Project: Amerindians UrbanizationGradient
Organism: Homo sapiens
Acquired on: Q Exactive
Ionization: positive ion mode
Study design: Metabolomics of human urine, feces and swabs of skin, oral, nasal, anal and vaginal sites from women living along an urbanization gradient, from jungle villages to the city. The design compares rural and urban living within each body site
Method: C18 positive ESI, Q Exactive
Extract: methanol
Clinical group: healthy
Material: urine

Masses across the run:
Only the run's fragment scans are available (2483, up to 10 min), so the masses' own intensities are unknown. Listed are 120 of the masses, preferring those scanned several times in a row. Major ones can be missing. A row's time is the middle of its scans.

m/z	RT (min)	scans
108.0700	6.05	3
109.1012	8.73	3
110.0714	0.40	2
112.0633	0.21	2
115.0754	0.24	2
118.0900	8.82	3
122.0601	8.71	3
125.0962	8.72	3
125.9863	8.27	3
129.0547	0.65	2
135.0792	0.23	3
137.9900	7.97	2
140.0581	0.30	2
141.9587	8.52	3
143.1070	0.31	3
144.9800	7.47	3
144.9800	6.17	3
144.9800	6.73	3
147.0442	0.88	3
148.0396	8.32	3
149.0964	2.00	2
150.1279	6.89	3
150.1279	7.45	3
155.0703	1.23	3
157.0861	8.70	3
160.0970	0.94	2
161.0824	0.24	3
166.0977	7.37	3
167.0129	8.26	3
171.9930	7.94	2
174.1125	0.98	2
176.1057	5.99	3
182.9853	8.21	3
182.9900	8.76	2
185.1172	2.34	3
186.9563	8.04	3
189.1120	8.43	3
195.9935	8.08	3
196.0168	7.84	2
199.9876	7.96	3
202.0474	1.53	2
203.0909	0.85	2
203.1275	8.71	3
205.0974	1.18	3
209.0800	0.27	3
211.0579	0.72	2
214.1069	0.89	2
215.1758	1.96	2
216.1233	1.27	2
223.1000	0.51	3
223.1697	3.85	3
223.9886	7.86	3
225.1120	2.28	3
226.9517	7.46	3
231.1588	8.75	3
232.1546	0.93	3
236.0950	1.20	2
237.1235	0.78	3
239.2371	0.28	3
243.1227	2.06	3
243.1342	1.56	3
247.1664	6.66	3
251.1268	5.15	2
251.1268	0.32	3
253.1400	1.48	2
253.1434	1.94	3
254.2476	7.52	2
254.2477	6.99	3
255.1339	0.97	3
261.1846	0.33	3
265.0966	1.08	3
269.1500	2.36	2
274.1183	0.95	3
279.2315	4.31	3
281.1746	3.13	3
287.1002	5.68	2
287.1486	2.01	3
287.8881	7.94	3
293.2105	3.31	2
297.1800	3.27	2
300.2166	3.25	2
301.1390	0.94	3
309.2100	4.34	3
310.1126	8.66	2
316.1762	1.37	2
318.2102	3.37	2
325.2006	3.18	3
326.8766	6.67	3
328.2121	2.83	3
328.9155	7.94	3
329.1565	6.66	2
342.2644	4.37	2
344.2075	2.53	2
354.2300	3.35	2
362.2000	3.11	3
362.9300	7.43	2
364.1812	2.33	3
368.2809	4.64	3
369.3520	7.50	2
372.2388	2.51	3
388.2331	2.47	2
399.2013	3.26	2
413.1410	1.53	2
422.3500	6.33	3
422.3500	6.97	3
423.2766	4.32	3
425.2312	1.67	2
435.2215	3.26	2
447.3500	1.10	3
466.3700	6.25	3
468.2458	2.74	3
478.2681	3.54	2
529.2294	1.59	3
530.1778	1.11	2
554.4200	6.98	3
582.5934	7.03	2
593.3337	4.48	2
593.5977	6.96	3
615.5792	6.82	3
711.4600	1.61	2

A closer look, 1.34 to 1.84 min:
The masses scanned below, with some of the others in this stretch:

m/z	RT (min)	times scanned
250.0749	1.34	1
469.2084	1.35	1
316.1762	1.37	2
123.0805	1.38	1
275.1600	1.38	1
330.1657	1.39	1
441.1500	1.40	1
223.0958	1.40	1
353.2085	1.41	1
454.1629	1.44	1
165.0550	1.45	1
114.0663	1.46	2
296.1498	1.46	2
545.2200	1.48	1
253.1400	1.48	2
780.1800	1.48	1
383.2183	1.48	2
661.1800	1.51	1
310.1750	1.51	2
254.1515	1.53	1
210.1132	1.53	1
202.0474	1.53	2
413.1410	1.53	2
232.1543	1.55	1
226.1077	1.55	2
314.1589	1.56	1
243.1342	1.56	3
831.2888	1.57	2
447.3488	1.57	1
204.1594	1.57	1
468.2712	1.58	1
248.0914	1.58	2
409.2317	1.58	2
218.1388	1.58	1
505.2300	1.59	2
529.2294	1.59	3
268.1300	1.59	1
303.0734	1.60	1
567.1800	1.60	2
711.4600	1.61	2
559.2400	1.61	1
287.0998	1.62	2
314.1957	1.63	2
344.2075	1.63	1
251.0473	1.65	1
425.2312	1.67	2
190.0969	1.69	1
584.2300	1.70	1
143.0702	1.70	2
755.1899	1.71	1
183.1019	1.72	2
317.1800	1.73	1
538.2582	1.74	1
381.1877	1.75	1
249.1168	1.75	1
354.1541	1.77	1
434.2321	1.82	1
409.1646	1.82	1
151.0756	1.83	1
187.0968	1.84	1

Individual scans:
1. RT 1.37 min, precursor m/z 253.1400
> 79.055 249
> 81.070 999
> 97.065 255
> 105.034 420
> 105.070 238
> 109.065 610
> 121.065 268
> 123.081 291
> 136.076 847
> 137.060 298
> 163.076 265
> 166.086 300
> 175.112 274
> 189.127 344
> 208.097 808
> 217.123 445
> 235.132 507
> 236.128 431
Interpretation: Low-mass fragments fit 81.070 C6H9+.

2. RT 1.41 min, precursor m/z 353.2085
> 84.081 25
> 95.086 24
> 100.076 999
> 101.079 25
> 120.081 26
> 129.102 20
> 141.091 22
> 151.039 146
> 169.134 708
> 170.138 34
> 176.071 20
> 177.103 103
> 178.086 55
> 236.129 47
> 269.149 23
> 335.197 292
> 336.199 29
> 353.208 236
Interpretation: Candidate ion formulas, none certain: C18H29N2O5+ 0.81. Top candidate: [M+H]+ of C18H28N2O5. Assuming C18H29N2O5+: fragment formulas: 335.197 C18H27N2O4+, 236.129 C13H18NO3+, 178.086 C10H12NO2+, 177.103 C10H13N2O+, 169.134 C9H17N2O+, 151.039 C8H7O3+, 100.076 C5H10NO+.

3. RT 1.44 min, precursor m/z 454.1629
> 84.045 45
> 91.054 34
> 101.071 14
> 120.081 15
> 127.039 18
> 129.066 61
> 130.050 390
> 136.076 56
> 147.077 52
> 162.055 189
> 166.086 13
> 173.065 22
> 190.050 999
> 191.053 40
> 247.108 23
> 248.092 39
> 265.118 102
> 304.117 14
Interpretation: Ion formula probably C18H29N3NaO7S+. Another ion of the same compound would help confirm this. Confidence 0.76.
Annotated peaks:
- 265.118 = C13H17N2O4+
- 162.055 = C9H8NO2+
- 147.077 = C5H11N2O3+
- 136.076 = C8H10NO+
- 130.050 = C5H8NO3+
- 129.066 = C5H9N2O2+
- 84.045 = C4H6NO+

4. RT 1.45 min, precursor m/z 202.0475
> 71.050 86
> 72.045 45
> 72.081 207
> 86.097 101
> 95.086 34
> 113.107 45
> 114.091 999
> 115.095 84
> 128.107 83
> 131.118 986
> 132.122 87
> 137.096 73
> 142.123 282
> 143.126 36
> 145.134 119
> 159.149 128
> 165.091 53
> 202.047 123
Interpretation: Low-mass fragments fit 71.050 C4H7O+.

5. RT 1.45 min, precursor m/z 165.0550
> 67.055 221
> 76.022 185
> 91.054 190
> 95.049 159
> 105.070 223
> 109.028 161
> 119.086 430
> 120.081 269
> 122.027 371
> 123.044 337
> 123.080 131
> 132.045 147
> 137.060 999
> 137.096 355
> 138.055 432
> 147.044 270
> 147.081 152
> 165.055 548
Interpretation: Losses from the precursor: H2O to 147.044, CO to 137.060, C2H2O to 123.044, C2H2O3 to 91.054. Low-mass fragments fit 105.070 C8H9+, 91.054 C7H7+, 67.055 C5H7+.

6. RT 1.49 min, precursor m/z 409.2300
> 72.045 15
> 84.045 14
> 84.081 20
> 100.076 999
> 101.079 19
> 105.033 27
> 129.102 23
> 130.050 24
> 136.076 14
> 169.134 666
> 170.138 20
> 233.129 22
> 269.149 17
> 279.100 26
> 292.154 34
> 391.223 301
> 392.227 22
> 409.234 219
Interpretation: Candidate ion formulas, none certain: C19H34N2NaO6+ 0.22.

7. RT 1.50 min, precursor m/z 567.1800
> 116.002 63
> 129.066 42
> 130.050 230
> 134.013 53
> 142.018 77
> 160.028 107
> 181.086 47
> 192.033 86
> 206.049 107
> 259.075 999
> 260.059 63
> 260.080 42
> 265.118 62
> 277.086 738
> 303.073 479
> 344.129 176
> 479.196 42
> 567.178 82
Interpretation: Candidate ion formulas, none certain: C18H36N2O16P+ 0.10. Low-mass fragments fit 130.050 C5H8NO3+.

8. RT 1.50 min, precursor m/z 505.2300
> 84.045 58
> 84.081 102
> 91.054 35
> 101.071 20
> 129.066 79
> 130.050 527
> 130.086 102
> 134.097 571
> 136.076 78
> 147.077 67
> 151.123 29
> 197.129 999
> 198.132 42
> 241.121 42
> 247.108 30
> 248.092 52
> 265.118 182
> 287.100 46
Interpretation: Ion C24H33N4O8+, likely [M+H]+ of C24H32N4O8; structure open. A better scan would help confirm this. Confidence 0.88.
Annotated peaks:
- 287.100 = C10H15N4O6+
- 265.118 = C13H17N2O4+
- 248.092 = C13H14NO4+
- 197.129 = C10H17N2O2+
- 147.077 = C5H11N2O3+
- 136.076 = C8H10NO+
- 134.097 = C9H12N+
- 130.086 = C6H12NO2+
- 130.050 = C5H8NO3+
- 129.066 = C5H9N2O2+
- 84.081 = C5H10N+
- 84.045 = C4H6NO+

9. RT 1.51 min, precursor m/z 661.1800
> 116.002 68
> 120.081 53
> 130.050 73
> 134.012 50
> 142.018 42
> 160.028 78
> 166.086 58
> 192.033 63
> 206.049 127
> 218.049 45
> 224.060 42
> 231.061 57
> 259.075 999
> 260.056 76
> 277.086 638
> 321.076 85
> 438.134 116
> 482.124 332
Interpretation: Low-mass fragments fit 130.050 C5H8NO3+, 120.081 C8H10N+.

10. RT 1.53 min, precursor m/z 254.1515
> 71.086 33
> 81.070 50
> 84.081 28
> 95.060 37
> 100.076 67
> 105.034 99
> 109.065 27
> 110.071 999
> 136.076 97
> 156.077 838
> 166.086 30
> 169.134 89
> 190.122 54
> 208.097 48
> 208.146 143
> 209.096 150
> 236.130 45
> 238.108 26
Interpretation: C12H19N3O3, [M+H]+, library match (level 2). SMILES CCCCCC(=O)NC(Cc1c[nH]cn1)C(=O)O.
Annotated peaks:
- 208.097 = C11H14NO3+ (loss of CH6N2)
- 169.134 = C9H17N2O+ (loss of C3H3NO2)
- 166.086 = C9H12NO2+ (loss of C3H8N2O)
- 156.077 = C6H10N3O2+ (piece *NC(Cc1c[nH]cn1)C(=O)O)
- 136.076 = C8H10NO+
- 110.071 = C5H8N3+ histidine immonium
- 109.065 = C7H9O+
- 105.034 = C7H5O+
- 100.076 = C5H10NO+
- 95.060 = C5H7N2+
- 84.081 = C5H10N+
- 81.070 = C6H9+
- 71.086 = C5H11+ (piece *CCCCC)

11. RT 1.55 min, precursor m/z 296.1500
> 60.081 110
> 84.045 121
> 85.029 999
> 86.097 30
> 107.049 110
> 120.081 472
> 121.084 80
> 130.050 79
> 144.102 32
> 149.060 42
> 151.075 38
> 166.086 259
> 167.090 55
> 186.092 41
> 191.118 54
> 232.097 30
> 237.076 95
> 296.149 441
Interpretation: Ion C15H22NO5+, likely [M+H]+ of C15H21NO5; structure open. Confidence 0.75.
Candidates for C15H21NO5 [M+H]+, with the chance of each:
- 0.25 4-hydroxyphenylacetoylcarnitine, C[N+](C)(C)CC(CC(=O)[O-])OC(=O)Cc1ccc(O)cc1
- 0.03 C[N+](C)(C)CC(CC(=O)[O-])OC(=O)Cc1cccc(O)c1 (in silico)
- 0.72 not listed
Annotated peaks:
- 296.149 = C15H22NO5+ (precursor)
- 237.076 = C12H13O5+ (loss of C3H9N)
- 186.092 = C12H12NO+
- 166.086 = C9H12NO2+
- 149.060 = C9H9O2+
- 130.050 = C5H8NO3+
- 120.081 = C8H10N+
- 107.049 = C7H7O+
- 85.029 = C4H5O2+
- 84.045 = C4H6NO+
- 60.081 = C3H10N+

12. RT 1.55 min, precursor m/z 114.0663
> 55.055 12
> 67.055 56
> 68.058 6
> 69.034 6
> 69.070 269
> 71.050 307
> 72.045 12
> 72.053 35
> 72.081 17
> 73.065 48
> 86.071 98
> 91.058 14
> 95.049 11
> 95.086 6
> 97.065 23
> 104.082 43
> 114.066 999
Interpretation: Ion formula probably C4H8N3O+. The call may need more than this one scan.

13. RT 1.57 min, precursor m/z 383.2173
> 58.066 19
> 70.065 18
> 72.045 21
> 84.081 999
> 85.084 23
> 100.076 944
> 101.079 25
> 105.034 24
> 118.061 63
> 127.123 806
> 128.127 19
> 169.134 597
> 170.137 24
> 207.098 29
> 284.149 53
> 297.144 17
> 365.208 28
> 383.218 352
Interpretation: Ion formula probably C19H31N2O6+. Confidence 0.65.
Annotated peaks:
- 383.218 = C19H31N2O6+ (precursor)
- 284.149 = C14H22NO5+ (loss of C5H9NO)
- 169.134 = C9H17N2O+
- 127.123 = C7H15N2+
- 100.076 = C5H10NO+
- 84.081 = C5H10N+

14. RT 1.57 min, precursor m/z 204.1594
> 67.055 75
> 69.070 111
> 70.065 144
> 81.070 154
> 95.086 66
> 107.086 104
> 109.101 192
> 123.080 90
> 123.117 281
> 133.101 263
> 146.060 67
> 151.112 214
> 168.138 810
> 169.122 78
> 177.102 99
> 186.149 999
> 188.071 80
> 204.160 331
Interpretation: The ion is C10H22NO3+. Confidence 1.00.
Annotated peaks:
- 204.160 = C10H22NO3+ (precursor)
- 186.149 = C10H20NO2+ (loss of H2O)
- 169.122 = C10H17O2+ (loss of H2O + NH3)
- 168.138 = C10H18NO+ (loss of 2 H2O)
- 151.112 = C10H15O+ (loss of 2 H2O + NH3)
- 123.117 = C9H15+
- 123.080 = C8H11O+
- 109.101 = C8H13+
- 107.086 = C8H11+
- 95.086 = C7H11+
- 81.070 = C6H9+
- 70.065 = C4H8N+
- 69.070 = C5H9+
- 67.055 = C5H7+

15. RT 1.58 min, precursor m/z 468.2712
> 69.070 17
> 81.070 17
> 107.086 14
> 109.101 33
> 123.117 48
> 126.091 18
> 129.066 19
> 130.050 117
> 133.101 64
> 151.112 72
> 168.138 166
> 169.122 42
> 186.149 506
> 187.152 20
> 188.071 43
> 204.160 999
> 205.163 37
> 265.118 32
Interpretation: Candidate ion formulas, none certain: C23H38N3O7+ 0.17. Low-mass fragments fit 130.050 C5H8NO3+.

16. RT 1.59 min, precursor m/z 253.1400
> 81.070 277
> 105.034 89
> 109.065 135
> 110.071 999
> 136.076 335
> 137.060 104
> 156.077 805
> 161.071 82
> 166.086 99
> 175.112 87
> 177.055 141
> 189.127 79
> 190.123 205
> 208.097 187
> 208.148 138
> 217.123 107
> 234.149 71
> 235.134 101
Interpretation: Low-mass fragments fit 81.070 C6H9+.

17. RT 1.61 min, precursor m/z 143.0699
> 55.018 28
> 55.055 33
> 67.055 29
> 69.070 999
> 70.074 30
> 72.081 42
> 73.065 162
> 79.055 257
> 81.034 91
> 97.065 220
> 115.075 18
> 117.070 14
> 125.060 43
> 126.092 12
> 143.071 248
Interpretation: The ion is C7H11O3+. Confidence 1.00.
Annotated peaks:
- 143.071 = C7H11O3+ (precursor)
- 125.060 = C7H9O2+ (loss of H2O)
- 97.065 = C6H9O+ (loss of CH2O2)
- 81.034 = C5H5O+ (loss of C2H6O2)
- 79.055 = C6H7+ (loss of CH2O2 + H2O)
- 73.065 = C4H9O+ (loss of C3H2O2)
- 69.070 = C5H9+ (loss of C2H2O3)

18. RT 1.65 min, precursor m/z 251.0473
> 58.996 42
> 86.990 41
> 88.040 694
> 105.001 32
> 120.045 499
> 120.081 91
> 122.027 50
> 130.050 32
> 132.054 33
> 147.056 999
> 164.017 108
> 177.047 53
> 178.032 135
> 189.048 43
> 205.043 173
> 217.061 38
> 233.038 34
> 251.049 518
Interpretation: Ion C11H11N2O3S+, likely [M+H]+ of C11H10N2O3S; structure open. Confidence 0.96.
Candidates for C11H10N2O3S [M+H]+, with the chance of each:
- 0.26 O=C(O)C1CSC2(N1)C(=O)Nc1ccccc12
- 0.09 O=C(O)C1CSC2Nc3ccccc3C(=O)N21 (in silico)
- 0.65 not listed
Annotated peaks:
- 251.049 = C11H11N2O3S+ (precursor)
- 205.043 = C10H9N2OS+ (loss of CH2O2)
- 189.048 = C10H9N2S+ (loss of CH2O3)
- 178.032 = C9H8NOS+ (loss of C2H3NO2)
- 177.047 = C9H9N2S+ (loss of C2H2O3)
- 164.017 = C8H6NOS+ (loss of C3H5NO2)
- 147.056 = C8H7N2O+
- 120.081 = C8H10N+
- 120.045 = C7H6NO+
- 88.040 = C3H6NO2+
- 86.990 = C3H3OS+
- 58.996 = C2H3S+

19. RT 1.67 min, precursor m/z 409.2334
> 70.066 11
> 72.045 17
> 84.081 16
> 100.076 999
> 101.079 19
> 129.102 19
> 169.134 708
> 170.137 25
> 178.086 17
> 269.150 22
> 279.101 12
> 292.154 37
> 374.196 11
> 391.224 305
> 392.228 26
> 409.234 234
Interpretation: Candidate ion formulas, none certain: C21H33N2O6+ 0.85. Top candidate: [M+H]+ of C21H32N2O6. Assuming C21H33N2O6+: assigned ions: 391.224 C21H31N2O5+, 169.134 C9H17N2O+, 100.076 C5H10NO+. Losses from the precursor: H2O to 391.224.

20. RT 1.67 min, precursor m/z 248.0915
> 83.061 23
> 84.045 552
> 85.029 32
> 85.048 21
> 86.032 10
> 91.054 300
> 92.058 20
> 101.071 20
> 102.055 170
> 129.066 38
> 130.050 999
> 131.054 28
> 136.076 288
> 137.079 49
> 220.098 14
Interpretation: [M+H-H2O]+ of C13H15NO5; a weak lead is N-Phenylacetylglutamic acid, O=C(O)CCC(NC(=O)Cc1ccccc1)C(=O)O or something close to it. Confidence 0.63. Class: Carboxylic acids and derivatives.
Candidates for C13H15NO5 [M+H-H2O]+, with the chance of each:
- 0.45 N-Phenylacetylglutamic acid, O=C(O)CCC(NC(=O)Cc1ccccc1)C(=O)O
- 0.55 not listed
Annotated peaks:
- 136.076 = C8H10NO+
- 130.050 = C5H8NO3+
- 102.055 = C4H8NO2+
- 91.054 = C7H7+
- 84.045 = C4H6NO+

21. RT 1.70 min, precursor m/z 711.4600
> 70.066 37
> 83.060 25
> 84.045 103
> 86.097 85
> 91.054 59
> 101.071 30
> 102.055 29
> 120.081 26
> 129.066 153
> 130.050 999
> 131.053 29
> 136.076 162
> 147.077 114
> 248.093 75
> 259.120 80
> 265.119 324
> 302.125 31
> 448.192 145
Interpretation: Low-mass fragments fit 130.050 C5H8NO3+, 129.066 C5H9N2O2+, 91.054 C7H7+, 86.097 C5H12N+, 84.045 C4H6NO+.

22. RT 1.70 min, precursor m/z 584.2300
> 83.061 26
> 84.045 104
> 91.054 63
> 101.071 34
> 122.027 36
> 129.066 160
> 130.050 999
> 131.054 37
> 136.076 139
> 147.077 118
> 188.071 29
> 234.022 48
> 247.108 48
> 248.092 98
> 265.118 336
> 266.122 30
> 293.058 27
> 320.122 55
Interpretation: Low-mass fragments fit 130.050 C5H8NO3+, 91.054 C7H7+, 84.045 C4H6NO+.

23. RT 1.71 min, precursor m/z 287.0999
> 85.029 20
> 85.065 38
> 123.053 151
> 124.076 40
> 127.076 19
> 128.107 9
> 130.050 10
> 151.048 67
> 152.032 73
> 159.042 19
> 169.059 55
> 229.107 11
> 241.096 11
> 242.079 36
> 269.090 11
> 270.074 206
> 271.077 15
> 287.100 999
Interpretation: Best structure, with high confidence: Phenylacetylglutamine, NC(=O)CCC(NC(=O)Cc1ccccc1)C(=O)O (C13H16N2O4, [M+Na]+). Confidence 0.93. Class: Carboxylic acids and derivatives.
Candidates for C13H16N2O4 [M+Na]+, with the chance of each:
- 0.93 Phenylacetylglutamine, NC(=O)CCC(NC(=O)Cc1ccccc1)C(=O)O
- 0.07 not listed
Annotated peaks:
- 287.100 = C13H16N2NaO4+ (precursor)
- 270.074 = C13H13NNaO4+ (loss of NH3)
- 269.090 = C13H14N2NaO3+ (loss of H2O)
- 242.079 = C12H13NNaO3+ (loss of CH3NO)
- 241.096 = C12H14N2NaO2+ (loss of CH2O2)
- 169.059 = C5H10N2NaO3+
- 159.042 = C8H8NaO2+
- 152.032 = C5H7NNaO3+
- 151.048 = C5H8N2NaO2+
- 130.050 = C5H8NO3+ (piece *C(CCC(N)=O)C(=O)O)
- 128.107 = C7H14NO+
- 127.076 = C7H11O2+
- 124.076 = C7H10NO+
- 123.053 = C4H8N2NaO+
- 85.065 = C5H9O+
- 85.029 = C4H5O2+

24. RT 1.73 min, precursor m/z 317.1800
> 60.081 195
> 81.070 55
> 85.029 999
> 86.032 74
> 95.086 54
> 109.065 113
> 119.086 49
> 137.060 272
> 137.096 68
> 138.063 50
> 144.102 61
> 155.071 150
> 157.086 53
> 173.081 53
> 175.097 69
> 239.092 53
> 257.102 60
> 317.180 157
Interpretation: A weak lead: CAR 8:2;O2, C15H25NO6, [M+H]+. The selected precursor is its M+1 isotope peak. Confidence 0.66.

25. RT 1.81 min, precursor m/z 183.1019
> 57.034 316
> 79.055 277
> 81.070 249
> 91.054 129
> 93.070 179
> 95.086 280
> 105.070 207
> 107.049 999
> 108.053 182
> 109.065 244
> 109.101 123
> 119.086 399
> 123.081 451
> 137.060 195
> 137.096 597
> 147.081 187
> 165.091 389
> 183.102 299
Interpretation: The ion is C10H15O3+. A better scan would help confirm this. Confidence 0.96.
Annotated peaks:
- 183.102 = C10H15O3+ (precursor)
- 165.091 = C10H13O2+ (loss of H2O)
- 147.081 = C10H11O+ (loss of 2 H2O)
- 137.096 = C9H13O+ (loss of CH2O2)
- 137.060 = C8H9O2+ (loss of C2H6O)
- 123.081 = C8H11O+ (loss of C2H4O2)
- 119.086 = C9H11+ (loss of CH2O2 + H2O)
- 109.101 = C8H13+ (loss of C2H2O3)
- 109.065 = C7H9O+ (loss of C3H6O2)
- 107.049 = C7H7O+ (loss of C3H8O2)
- 105.070 = C8H9+ (loss of C2H6O3)
- 95.086 = C7H11+ (loss of C3H4O3)
- 93.070 = C7H9+ (loss of C3H6O3)
- 91.054 = C7H7+ (loss of C3H8O3)
- 81.070 = C6H9+
- 79.055 = C6H7+
- 57.034 = C3H5O+

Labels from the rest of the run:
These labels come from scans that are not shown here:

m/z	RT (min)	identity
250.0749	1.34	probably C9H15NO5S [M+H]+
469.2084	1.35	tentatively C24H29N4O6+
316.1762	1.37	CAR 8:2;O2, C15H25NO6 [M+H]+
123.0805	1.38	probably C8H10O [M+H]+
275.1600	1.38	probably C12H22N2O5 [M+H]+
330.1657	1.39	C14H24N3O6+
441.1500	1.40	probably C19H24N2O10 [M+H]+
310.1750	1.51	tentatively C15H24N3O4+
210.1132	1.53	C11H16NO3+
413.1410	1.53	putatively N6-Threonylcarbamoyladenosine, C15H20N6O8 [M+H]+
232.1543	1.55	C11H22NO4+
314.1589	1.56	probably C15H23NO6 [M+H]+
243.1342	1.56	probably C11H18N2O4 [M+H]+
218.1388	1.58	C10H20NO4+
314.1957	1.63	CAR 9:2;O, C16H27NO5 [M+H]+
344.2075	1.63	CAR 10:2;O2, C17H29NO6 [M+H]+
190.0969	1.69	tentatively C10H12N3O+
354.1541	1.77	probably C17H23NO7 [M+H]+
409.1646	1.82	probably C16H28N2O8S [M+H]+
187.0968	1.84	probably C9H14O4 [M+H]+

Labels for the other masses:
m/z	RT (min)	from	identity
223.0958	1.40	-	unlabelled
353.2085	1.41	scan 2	unlabelled
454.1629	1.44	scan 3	tentatively C18H29N3NaO7S+
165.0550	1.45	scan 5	unlabelled
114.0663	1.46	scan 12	tentatively C4H8N3O+
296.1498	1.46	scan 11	probably C15H21NO5 [M+H]+
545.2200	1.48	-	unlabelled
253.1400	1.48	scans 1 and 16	unlabelled
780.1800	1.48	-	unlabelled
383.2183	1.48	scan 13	tentatively C19H31N2O6+
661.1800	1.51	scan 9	unlabelled
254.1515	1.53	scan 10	putatively CCCCCC(=O)NC(Cc1c[nH]cn1)C(=O)O, C12H19N3O3 [M+H]+
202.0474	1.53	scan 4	unlabelled
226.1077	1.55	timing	probably [M+H-NH3]+ of the molecule that gives 243.1342 (C11H18N2O4)
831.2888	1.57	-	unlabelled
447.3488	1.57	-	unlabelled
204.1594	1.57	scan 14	C10H22NO3+
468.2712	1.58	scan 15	unlabelled
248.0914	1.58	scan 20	tentatively N-Phenylacetylglutamic acid or an isomer, C13H15NO5 [M+H-H2O]+
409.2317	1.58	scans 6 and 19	unlabelled
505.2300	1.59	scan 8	probably C24H32N4O8 [M+H]+
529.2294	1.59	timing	probably [2M+H]+ of the molecule that gives 287.0998 (Phenylacetylglutamine)
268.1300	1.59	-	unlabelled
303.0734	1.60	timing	probably [M+K]+ of the molecule that gives 287.0998 (Phenylacetylglutamine)
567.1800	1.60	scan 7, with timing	probably [2M+K]+ of the molecule that gives 287.0998 (Phenylacetylglutamine)
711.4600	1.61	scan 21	unlabelled
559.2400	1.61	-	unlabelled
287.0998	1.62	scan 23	Phenylacetylglutamine, C13H16N2O4 [M+Na]+
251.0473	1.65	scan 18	probably C11H10N2O3S [M+H]+
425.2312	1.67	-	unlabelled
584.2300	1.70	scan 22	unlabelled
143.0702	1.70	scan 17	C7H11O3+
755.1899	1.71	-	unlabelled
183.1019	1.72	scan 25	probably C10H15O3+
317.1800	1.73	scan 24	perhaps an isotope peak of C15H26NO6+
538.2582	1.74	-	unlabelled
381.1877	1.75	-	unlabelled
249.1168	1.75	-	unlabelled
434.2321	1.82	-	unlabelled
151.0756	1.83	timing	probably [M+H-2H2O]+ of the molecule that gives 187.0968 (C9H14O4)

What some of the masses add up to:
- At 1.56 min, 2 masses probably come from one molecule, C11H18N2O4: 243.1342 [M+H]+ and 226.1077 [M+H-NH3]+.
- At 1.62 min, 4 masses probably come from one molecule, Phenylacetylglutamine (C13H16N2O4): 287.0998 [M+Na]+, 303.0734 [M+K]+, 529.2294 [2M+H]+ and 567.1800 [2M+K]+.
- At 1.84 min, 2 masses probably come from one molecule, C9H14O4: 187.0968 [M+H]+ and 151.0756 [M+H-2H2O]+.